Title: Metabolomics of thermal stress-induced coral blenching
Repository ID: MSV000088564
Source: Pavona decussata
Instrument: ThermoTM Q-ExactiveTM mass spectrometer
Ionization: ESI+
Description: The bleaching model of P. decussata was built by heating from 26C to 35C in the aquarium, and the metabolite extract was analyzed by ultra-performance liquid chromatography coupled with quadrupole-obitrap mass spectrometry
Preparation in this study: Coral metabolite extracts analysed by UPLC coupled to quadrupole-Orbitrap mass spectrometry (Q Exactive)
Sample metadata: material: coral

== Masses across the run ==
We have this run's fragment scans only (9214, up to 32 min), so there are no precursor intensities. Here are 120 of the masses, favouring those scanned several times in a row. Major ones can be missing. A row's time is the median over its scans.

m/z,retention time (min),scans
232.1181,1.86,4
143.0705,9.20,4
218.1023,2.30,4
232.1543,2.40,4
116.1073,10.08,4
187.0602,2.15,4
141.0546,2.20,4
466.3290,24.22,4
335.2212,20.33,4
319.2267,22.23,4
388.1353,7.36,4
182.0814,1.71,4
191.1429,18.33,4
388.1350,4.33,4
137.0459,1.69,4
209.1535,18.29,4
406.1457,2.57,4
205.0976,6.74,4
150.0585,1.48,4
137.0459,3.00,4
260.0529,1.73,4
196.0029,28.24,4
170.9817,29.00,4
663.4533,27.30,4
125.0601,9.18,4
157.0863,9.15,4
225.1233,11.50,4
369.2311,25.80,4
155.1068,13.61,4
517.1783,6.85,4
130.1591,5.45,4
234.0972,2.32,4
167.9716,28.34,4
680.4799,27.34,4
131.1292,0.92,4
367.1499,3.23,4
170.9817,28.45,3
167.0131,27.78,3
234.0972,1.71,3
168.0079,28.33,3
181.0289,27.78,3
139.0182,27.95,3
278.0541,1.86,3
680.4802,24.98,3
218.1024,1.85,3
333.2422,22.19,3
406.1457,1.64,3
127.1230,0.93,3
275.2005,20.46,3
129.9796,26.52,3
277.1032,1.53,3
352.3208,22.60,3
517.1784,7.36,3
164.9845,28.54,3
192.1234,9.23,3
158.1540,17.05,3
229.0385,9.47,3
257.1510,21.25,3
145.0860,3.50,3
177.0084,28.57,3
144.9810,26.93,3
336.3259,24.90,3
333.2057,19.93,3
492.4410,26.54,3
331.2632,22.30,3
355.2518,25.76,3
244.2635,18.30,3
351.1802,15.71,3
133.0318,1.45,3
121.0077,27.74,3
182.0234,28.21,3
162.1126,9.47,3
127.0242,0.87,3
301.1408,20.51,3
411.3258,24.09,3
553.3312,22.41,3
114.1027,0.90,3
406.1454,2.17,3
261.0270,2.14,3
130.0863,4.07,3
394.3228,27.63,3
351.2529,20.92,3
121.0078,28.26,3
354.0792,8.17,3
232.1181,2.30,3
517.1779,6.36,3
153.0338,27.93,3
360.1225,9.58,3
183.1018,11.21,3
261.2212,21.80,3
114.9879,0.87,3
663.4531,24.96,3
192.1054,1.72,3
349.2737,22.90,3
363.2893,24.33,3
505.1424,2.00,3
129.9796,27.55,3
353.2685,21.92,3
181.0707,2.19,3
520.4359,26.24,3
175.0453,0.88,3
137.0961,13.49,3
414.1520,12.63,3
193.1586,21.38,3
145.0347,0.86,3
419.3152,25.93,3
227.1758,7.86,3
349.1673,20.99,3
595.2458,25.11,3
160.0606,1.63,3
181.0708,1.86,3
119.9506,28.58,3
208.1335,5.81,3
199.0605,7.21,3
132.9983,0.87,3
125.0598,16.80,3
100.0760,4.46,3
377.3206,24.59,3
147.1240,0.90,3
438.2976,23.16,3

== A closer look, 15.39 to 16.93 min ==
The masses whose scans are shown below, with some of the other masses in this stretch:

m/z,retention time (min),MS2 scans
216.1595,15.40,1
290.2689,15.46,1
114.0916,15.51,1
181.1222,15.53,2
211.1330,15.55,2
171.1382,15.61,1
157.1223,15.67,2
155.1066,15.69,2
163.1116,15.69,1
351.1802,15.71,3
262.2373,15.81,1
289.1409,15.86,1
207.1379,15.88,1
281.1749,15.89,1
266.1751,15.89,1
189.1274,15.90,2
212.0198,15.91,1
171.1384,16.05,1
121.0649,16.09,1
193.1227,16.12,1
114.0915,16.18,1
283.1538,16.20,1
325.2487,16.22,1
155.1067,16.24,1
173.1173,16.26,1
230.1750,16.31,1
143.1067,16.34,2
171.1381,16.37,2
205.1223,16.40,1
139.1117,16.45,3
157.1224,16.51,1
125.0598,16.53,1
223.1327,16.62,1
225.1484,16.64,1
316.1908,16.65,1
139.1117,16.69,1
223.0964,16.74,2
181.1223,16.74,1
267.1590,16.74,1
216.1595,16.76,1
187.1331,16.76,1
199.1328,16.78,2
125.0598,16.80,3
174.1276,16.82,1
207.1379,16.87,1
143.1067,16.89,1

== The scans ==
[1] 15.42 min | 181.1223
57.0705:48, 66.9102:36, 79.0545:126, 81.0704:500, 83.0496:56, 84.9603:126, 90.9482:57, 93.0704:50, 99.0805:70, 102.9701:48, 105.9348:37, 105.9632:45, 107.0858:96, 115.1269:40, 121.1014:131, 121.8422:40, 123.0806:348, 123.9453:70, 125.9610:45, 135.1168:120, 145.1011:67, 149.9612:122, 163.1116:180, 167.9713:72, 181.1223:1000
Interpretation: The ion is C11H17O2+.
Peak assignments:
m/z 181.1223 precursor
m/z 163.1116 C11H15O+ (H2O lost)
m/z 145.1011 C11H13+ (2 H2O lost)
m/z 135.1168 C10H15+ (CH2O2 lost)
m/z 123.0806 C8H11O+ (C3H6O lost)
m/z 121.1014 C9H13+ (C2H4O2 lost)
m/z 107.0858 C8H11+ (C3H6O2 lost)
m/z 99.0805 C6H11O+ (C5H6O lost)
m/z 93.0704 C7H9+ (C4H8O2 lost)
m/z 83.0496 C5H7O+ (C6H10O lost)
m/z 81.0704 C6H9+ (C5H8O2 lost)
m/z 79.0545 C6H7+ (C5H10O2 lost)
m/z 57.0705 C4H9+ (C7H8O2 lost)

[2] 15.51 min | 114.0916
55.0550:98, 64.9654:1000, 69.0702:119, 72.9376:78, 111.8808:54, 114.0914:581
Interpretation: Ion formula probably C6H12NO+. Some main peaks are unassigned, so the spectrum may be mixed.

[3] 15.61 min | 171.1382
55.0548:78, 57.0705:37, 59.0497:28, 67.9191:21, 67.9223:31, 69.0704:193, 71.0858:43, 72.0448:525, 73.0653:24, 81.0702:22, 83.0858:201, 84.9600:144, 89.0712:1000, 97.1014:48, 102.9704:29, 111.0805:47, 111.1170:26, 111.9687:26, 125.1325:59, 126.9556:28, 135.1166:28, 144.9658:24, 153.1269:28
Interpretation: Likely formula C10H18O2 ([M+H]+, ion C10H19O2+).

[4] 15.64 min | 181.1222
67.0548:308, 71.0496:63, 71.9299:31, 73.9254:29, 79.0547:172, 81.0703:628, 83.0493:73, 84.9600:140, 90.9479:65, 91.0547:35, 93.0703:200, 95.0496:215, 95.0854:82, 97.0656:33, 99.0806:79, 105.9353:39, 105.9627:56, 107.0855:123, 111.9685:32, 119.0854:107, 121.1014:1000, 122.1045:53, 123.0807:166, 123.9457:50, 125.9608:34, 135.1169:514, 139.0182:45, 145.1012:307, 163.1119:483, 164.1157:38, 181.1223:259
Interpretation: The ion is C11H17O2+.
Peak assignments:
m/z 181.1223 precursor
m/z 163.1119 C11H15O+ (H2O lost)
m/z 145.1012 C11H13+ (2 H2O lost)
m/z 135.1169 C10H15+ (CH2O2 lost)
m/z 123.0807 C8H11O+ (C3H6O lost)
m/z 121.1014 C9H13+ (C2H4O2 lost)
m/z 119.0854 C9H11+ (C2H6O2 lost)
m/z 107.0855 C8H11+ (C3H6O2 lost)
m/z 99.0806 C6H11O+ (C5H6O lost)
m/z 95.0854 C7H11+ (C4H6O2 lost)
m/z 95.0496 C6H7O+ (C5H10O lost)
m/z 93.0703 C7H9+ (C4H8O2 lost)
m/z 83.0493 C5H7O+ (C6H10O lost)
m/z 81.0703 C6H9+ (C5H8O2 lost)
m/z 79.0547 C6H7+ (C5H10O2 lost)
m/z 71.0496 C4H7O+ (C7H10O lost)
m/z 67.0548 C5H7+ (C6H10O2 lost)

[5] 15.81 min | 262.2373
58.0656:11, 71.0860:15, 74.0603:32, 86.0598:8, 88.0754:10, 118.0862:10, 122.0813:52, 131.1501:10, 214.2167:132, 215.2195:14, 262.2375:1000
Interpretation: Tentatively N,N-bis(2-hydroxyethyl)decan-1-amine oxide, CCCCCCCCCC[N+]([O-])(CCO)CCO or a related isomer (C14H31NO3, [M+H]+).
Peak assignments:
m/z 262.2375 precursor
m/z 214.2167 C13H28NO+ (CH4O2 lost)
m/z 122.0813 C4H12NO3+ (C10H20 lost)
m/z 118.0862 C5H12NO2+ (C9H20O lost)
m/z 88.0754 C4H10NO+ (C10H22O2 lost)
m/z 86.0598 C4H8NO+
m/z 74.0603 C3H8NO+ (C11H24O2 lost)
m/z 71.0860 C5H11+ (C9H21NO3 lost)
m/z 58.0656 C3H8N+

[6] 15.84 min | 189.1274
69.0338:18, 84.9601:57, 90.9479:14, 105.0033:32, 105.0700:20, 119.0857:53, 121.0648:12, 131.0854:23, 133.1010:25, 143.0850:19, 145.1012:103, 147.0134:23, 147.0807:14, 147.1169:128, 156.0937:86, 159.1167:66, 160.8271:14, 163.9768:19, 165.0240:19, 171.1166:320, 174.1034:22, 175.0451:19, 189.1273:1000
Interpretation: The ion is C13H17O+.
Peak assignments:
m/z 189.1273 precursor
m/z 171.1166 C13H15+ (H2O lost)
m/z 159.1167 C12H15+ (CH2O lost)
m/z 156.0937 C12H12+•
m/z 147.1169 C11H15+ (C2H2O lost)
m/z 147.0807 C10H11O+ (C3H6 lost)
m/z 145.1012 C11H13+ (C2H4O lost)
m/z 143.0850 C11H11+ (C2H6O lost)
m/z 133.1010 C10H13+ (C3H4O lost)
m/z 131.0854 C10H11+ (C3H6O lost)
m/z 119.0857 C9H11+ (C4H6O lost)
m/z 105.0700 C8H9+ (C5H8O lost)
m/z 69.0338 C4H5O+ (C9H12 lost)

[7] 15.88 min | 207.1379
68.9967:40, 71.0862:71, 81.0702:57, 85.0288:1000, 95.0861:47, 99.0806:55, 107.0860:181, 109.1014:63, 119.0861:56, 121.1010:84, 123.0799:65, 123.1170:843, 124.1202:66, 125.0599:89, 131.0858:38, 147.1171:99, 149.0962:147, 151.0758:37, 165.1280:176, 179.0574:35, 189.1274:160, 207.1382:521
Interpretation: The ion is C13H19O2+.
Peak assignments:
m/z 207.1382 precursor
m/z 189.1274 C13H17O+ (H2O lost)
m/z 165.1280 C11H17O+ (C2H2O lost)
m/z 149.0962 C10H13O+ (C3H6O lost)
m/z 147.1171 C11H15+ (C2H4O2 lost)
m/z 125.0599 C7H9O2+ (C6H10 lost)
m/z 123.1170 C9H15+ (C4H4O2 lost)
m/z 123.0799 C8H11O+ (C5H8O lost)
m/z 121.1010 C9H13+ (C4H6O2 lost)
m/z 119.0861 C9H11+ (C4H8O2 lost)
m/z 109.1014 C8H13+ (C5H6O2 lost)
m/z 107.0860 C8H11+ (C5H8O2 lost)
m/z 99.0806 C6H11O+ (C7H8O lost)
m/z 95.0861 C7H11+ (C6H8O2 lost)
m/z 85.0288 C4H5O2+ (C9H14 lost)
m/z 81.0702 C6H9+ (C7H10O2 lost)
m/z 71.0862 C5H11+ (C8H8O2 lost)
m/z 68.9967 C3HO2+ (C10H18 lost)

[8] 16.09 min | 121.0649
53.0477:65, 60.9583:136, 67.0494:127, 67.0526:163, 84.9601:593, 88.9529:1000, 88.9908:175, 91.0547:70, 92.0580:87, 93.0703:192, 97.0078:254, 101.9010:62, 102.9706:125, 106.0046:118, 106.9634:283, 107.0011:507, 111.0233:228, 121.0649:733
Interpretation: Ion formula probably C8H9O+. The call may need more than this one scan. Some main peaks are unassigned, so the spectrum may be mixed.

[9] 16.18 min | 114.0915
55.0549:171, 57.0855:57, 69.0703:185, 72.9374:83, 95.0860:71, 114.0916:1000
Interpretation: The ion is C6H12NO+.
Peak assignments:
m/z 114.0916 precursor
m/z 69.0703 C5H9+ (CH3NO lost)
m/z 55.0549 C4H7+ (C2H5NO lost)

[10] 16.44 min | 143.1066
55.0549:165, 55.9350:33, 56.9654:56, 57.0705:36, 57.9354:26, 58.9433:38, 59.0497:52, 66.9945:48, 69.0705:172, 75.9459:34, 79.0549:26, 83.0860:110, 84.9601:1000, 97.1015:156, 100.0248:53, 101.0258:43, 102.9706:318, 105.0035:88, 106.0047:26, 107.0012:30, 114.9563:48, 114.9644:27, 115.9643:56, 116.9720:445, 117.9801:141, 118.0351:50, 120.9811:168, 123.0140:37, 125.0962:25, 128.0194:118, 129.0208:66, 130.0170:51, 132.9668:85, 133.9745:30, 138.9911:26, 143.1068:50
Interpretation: Likely formula C8H14O2 ([M+H]+, ion C8H15O2+). Some main peaks are unassigned, so the spectrum may be mixed.

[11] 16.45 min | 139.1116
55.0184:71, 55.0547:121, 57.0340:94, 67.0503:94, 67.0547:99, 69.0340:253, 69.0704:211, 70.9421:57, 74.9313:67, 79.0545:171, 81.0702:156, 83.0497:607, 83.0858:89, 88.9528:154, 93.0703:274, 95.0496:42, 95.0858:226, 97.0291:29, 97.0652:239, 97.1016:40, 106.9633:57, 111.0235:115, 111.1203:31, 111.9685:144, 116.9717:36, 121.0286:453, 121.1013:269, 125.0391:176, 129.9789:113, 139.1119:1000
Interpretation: The ion is C9H15O+.
Peak assignments:
m/z 139.1119 precursor
m/z 121.1013 C9H13+ (H2O lost)
m/z 97.1016 C7H13+ (C2H2O lost)
m/z 97.0652 C6H9O+ (C3H6 lost)
m/z 95.0858 C7H11+ (C2H4O lost)
m/z 95.0496 C6H7O+ (C3H8 lost)
m/z 93.0703 C7H9+ (C2H6O lost)
m/z 83.0858 C6H11+ (C3H4O lost)
m/z 83.0497 C5H7O+ (C4H8 lost)
m/z 81.0702 C6H9+ (C3H6O lost)
m/z 79.0545 C6H7+ (C3H8O lost)
m/z 69.0704 C5H9+ (C4H6O lost)
m/z 69.0340 C4H5O+ (C5H10 lost)
m/z 67.0547 C5H7+ (C4H8O lost)
m/z 57.0340 C3H5O+ (C6H10 lost)
m/z 55.0547 C4H7+ (C5H8O lost)
m/z 55.0184 C3H3O+ (C6H12 lost)

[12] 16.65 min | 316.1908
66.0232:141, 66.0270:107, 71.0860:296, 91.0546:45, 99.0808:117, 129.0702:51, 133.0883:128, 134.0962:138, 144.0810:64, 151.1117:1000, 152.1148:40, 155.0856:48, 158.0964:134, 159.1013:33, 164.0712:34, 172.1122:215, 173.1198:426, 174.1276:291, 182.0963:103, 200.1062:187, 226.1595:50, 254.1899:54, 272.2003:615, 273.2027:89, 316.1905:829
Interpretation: Likely formula C19H25NO3 ([M+H]+, ion C19H26NO3+).
Peak assignments:
m/z 316.1905 precursor
m/z 254.1899 C18H24N+ (CH2O3 lost)
m/z 226.1595 C16H20N+ (C3H6O3 lost)
m/z 182.0963 C13H12N+ (C6H14O3 lost)
m/z 174.1276 C12H16N+ (C7H10O3 lost)
m/z 173.1198 C12H15N+•
m/z 172.1122 C12H14N+ (C7H12O3 lost)
m/z 158.0964 C11H12N+ (C8H14O3 lost)
m/z 155.0856 C12H11+ (C7H15NO3 lost)
m/z 151.1117 C10H15O+ (C9H11NO2 lost)
m/z 144.0810 C10H10N+ (C9H16O3 lost)
m/z 134.0962 C9H12N+ (C10H14O3 lost)
m/z 129.0702 C10H9+ (C9H17NO3 lost)
m/z 99.0808 C6H11O+
m/z 91.0546 C7H7+
m/z 71.0860 C5H11+

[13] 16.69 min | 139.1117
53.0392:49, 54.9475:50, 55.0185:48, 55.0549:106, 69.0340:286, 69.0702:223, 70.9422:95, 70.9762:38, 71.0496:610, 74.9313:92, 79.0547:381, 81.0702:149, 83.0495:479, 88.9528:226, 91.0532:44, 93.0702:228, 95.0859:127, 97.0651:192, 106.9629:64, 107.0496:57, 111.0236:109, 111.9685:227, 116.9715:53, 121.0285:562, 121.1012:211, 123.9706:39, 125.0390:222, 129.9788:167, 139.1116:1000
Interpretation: The ion is C9H15O+.
Peak assignments:
m/z 139.1116 precursor
m/z 121.1012 C9H13+ (H2O lost)
m/z 97.0651 C6H9O+ (C3H6 lost)
m/z 95.0859 C7H11+ (C2H4O lost)
m/z 93.0702 C7H9+ (C2H6O lost)
m/z 83.0495 C5H7O+ (C4H8 lost)
m/z 81.0702 C6H9+ (C3H6O lost)
m/z 79.0547 C6H7+ (C3H8O lost)
m/z 71.0496 C4H7O+ (C5H8 lost)
m/z 69.0702 C5H9+ (C4H6O lost)
m/z 69.0340 C4H5O+ (C5H10 lost)
m/z 55.0549 C4H7+ (C5H8O lost)
m/z 55.0185 C3H3O+ (C6H12 lost)
m/z 53.0392 C4H5+ (C5H10O lost)

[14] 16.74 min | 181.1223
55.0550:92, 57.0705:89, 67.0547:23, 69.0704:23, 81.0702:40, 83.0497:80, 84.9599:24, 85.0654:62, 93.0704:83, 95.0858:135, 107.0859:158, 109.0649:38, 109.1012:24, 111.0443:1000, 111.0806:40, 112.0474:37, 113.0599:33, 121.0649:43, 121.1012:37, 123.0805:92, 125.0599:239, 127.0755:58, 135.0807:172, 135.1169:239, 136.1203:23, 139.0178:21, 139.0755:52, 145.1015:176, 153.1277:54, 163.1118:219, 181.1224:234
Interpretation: The ion is C11H17O2+.
Peak assignments:
m/z 181.1224 precursor
m/z 163.1118 C11H15O+ (H2O lost)
m/z 153.1277 C10H17O+ (CO lost)
m/z 145.1015 C11H13+ (2 H2O lost)
m/z 139.0755 C8H11O2+ (C3H6 lost)
m/z 135.1169 C10H15+ (CH2O2 lost)
m/z 135.0807 C9H11O+ (C2H6O lost)
m/z 127.0755 C7H11O2+ (C4H6 lost)
m/z 125.0599 C7H9O2+ (C4H8 lost)
m/z 123.0805 C8H11O+ (C3H6O lost)
m/z 121.0649 C8H9O+ (C3H8O lost)
m/z 111.0806 C7H11O+ (C4H6O lost)
m/z 111.0443 C6H7O2+ (C5H10 lost)
m/z 107.0859 C8H11+ (C3H6O2 lost)
m/z 95.0858 C7H11+ (C4H6O2 lost)
m/z 93.0704 C7H9+ (C4H8O2 lost)
m/z 85.0654 C5H9O+ (C6H8O lost)
m/z 83.0497 C5H7O+ (C6H10O lost)
m/z 81.0702 C6H9+ (C5H8O2 lost)
m/z 57.0705 C4H9+ (C7H8O2 lost)
m/z 55.0550 C4H7+ (C7H10O2 lost)

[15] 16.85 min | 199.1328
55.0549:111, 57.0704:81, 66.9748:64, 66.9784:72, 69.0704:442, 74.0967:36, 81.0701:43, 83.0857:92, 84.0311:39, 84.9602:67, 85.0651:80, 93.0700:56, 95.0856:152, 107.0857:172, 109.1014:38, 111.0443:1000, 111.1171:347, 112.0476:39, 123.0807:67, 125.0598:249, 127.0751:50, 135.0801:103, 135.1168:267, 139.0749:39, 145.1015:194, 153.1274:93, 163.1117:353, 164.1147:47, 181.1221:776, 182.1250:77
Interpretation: Likely formula C11H18O3 ([M+H]+, ion C11H19O3+).
Peak assignments:
m/z 181.1221 C11H17O2+ (H2O lost)
m/z 163.1117 C11H15O+ (2 H2O lost)
m/z 153.1274 C10H17O+ (CH2O2 lost)
m/z 145.1015 C11H13+ (3 H2O lost)
m/z 135.1168 C10H15+ (CH2O2 + H2O lost)
m/z 135.0801 C9H11O+
m/z 127.0751 C7H11O2+ (C4H8O lost)
m/z 125.0598 C7H9O2+ (C4H10O lost)
m/z 123.0807 C8H11O+ (C3H8O2 lost)
m/z 111.1171 C8H15+ (C3H4O3 lost)
m/z 111.0443 C6H7O2+ (C5H12O lost)
m/z 107.0857 C8H11+ (C3H8O3 lost)
m/z 95.0856 C7H11+ (C4H8O3 lost)
m/z 93.0700 C7H9+ (C4H10O3 lost)
m/z 85.0651 C5H9O+ (C6H10O2 lost)
m/z 83.0857 C6H11+ (C5H8O3 lost)
m/z 81.0701 C6H9+ (C5H10O3 lost)
m/z 69.0704 C5H9+ (C6H10O3 lost)
m/z 57.0704 C4H9+ (C7H10O3 lost)
m/z 55.0549 C4H7+ (C7H12O3 lost)

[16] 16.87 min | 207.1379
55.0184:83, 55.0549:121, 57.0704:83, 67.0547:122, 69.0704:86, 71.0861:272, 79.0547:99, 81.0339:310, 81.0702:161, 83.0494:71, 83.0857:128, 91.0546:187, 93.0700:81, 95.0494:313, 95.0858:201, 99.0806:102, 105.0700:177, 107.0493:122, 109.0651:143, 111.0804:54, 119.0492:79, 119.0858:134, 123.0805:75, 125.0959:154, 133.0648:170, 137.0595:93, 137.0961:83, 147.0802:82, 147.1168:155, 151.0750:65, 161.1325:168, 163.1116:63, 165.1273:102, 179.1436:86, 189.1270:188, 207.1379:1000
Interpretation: The ion is C13H19O2+.
Peak assignments:
m/z 207.1379 precursor
m/z 189.1270 C13H17O+ (H2O lost)
m/z 179.1436 C12H19O+ (CO lost)
m/z 165.1273 C11H17O+ (C2H2O lost)
m/z 163.1116 C11H15O+ (C2H4O lost)
m/z 161.1325 C12H17+ (CH2O2 lost)
m/z 151.0750 C9H11O2+ (C4H8 lost)
m/z 147.1168 C11H15+ (C2H4O2 lost)
m/z 147.0802 C10H11O+ (C3H8O lost)
m/z 137.0961 C9H13O+ (C4H6O lost)
m/z 137.0595 C8H9O2+ (C5H10 lost)
m/z 133.0648 C9H9O+ (C4H10O lost)
m/z 125.0959 C8H13O+ (C5H6O lost)
m/z 123.0805 C8H11O+ (C5H8O lost)
m/z 119.0858 C9H11+ (C4H8O2 lost)
m/z 119.0492 C8H7O+ (C5H12O lost)
m/z 111.0804 C7H11O+ (C6H8O lost)
m/z 109.0651 C7H9O+ (C6H10O lost)
m/z 107.0493 C7H7O+ (C6H12O lost)
m/z 105.0700 C8H9+ (C5H10O2 lost)
m/z 99.0806 C6H11O+ (C7H8O lost)
m/z 95.0858 C7H11+ (C6H8O2 lost)
m/z 95.0494 C6H7O+ (C7H12O lost)
m/z 93.0700 C7H9+ (C6H10O2 lost)
m/z 91.0546 C7H7+ (C6H12O2 lost)
m/z 83.0857 C6H11+ (C7H8O2 lost)
m/z 83.0494 C5H7O+ (C8H12O lost)
m/z 81.0702 C6H9+ (C7H10O2 lost)
m/z 81.0339 C5H5O+ (C8H14O lost)
m/z 79.0547 C6H7+ (C7H12O2 lost)
m/z 71.0861 C5H11+ (C8H8O2 lost)
m/z 69.0704 C5H9+ (C8H10O2 lost)
m/z 67.0547 C5H7+ (C8H12O2 lost)
m/z 57.0704 C4H9+ (C9H10O2 lost)
m/z 55.0549 C4H7+ (C9H12O2 lost)
m/z 55.0184 C3H3O+ (C10H16O lost)

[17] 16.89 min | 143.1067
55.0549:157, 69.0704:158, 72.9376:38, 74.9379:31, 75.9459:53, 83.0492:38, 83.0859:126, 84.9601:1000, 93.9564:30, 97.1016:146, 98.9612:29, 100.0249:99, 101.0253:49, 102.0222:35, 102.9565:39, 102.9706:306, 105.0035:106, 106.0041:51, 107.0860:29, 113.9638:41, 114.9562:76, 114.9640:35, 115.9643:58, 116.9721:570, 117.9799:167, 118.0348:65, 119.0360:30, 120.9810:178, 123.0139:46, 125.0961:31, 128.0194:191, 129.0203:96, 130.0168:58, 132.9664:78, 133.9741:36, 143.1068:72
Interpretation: Likely formula C8H14O2 ([M+H]+, ion C8H15O2+). Some main peaks are unassigned, so the spectrum may be mixed.

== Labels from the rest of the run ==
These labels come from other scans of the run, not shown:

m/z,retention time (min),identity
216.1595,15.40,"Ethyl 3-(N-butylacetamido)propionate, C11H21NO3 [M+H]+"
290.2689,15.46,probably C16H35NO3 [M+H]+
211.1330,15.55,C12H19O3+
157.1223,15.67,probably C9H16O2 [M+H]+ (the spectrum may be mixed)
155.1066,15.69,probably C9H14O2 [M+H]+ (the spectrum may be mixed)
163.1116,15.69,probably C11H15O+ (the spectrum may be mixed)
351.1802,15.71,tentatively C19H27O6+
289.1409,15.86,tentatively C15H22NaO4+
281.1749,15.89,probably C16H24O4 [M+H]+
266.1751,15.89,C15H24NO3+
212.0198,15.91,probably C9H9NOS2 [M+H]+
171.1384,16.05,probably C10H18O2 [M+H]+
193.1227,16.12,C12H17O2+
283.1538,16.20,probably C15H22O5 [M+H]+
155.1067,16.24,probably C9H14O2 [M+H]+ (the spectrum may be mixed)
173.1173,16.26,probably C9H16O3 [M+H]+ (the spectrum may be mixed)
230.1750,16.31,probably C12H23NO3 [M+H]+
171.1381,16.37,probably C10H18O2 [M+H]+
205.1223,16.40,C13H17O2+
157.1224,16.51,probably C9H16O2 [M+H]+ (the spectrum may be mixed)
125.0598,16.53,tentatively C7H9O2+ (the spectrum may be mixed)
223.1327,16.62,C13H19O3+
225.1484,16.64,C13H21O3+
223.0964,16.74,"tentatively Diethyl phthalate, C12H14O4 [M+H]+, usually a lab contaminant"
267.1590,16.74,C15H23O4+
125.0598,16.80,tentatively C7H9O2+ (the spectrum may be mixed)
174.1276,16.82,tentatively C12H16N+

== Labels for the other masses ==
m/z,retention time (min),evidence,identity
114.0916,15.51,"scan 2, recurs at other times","tentatively C6H12NO+ (the spectrum may be mixed) (perhaps background, or a peak's tail)"
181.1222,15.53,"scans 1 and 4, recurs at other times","C11H17O2+ (perhaps background, or a peak's tail)"
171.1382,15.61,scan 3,probably C10H18O2 [M+H]+
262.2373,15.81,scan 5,"tentatively N,N-bis(2-hydroxyethyl)decan-1-amine oxide or an isomer, C14H31NO3 [M+H]+, usually a lab contaminant"
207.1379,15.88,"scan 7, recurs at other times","C13H19O2+ (perhaps background, or a peak's tail)"
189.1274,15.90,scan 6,C13H17O+
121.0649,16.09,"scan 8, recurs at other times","tentatively C8H9O+ (the spectrum may be mixed) (perhaps background, or a peak's tail)"
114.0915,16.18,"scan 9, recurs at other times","C6H12NO+ (perhaps background, or a peak's tail)"
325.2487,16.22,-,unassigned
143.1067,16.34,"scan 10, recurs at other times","probably C8H14O2 [M+H]+ (the spectrum may be mixed) (perhaps background, or a peak's tail)"
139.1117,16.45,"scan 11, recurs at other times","C9H15O+ (perhaps background, or a peak's tail)"
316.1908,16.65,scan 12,probably C19H25NO3 [M+H]+
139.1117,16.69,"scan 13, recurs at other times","C9H15O+ (perhaps background, or a peak's tail)"
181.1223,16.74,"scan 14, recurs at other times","C11H17O2+ (perhaps background, or a peak's tail)"
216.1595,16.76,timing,probably [M+NH4]+ of the molecule that gives 199.1328 (C11H18O3)
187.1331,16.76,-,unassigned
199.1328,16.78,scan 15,probably C11H18O3 [M+H]+
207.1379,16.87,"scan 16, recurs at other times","C13H19O2+ (perhaps background, or a peak's tail)"
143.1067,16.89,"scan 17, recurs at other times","probably C8H14O2 [M+H]+ (the spectrum may be mixed) (perhaps background, or a peak's tail)"

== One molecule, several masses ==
- At 16.78 min, 2 masses probably come from one molecule, C11H18O3: 199.1328 [M+H]+ and 216.1595 [M+NH4]+.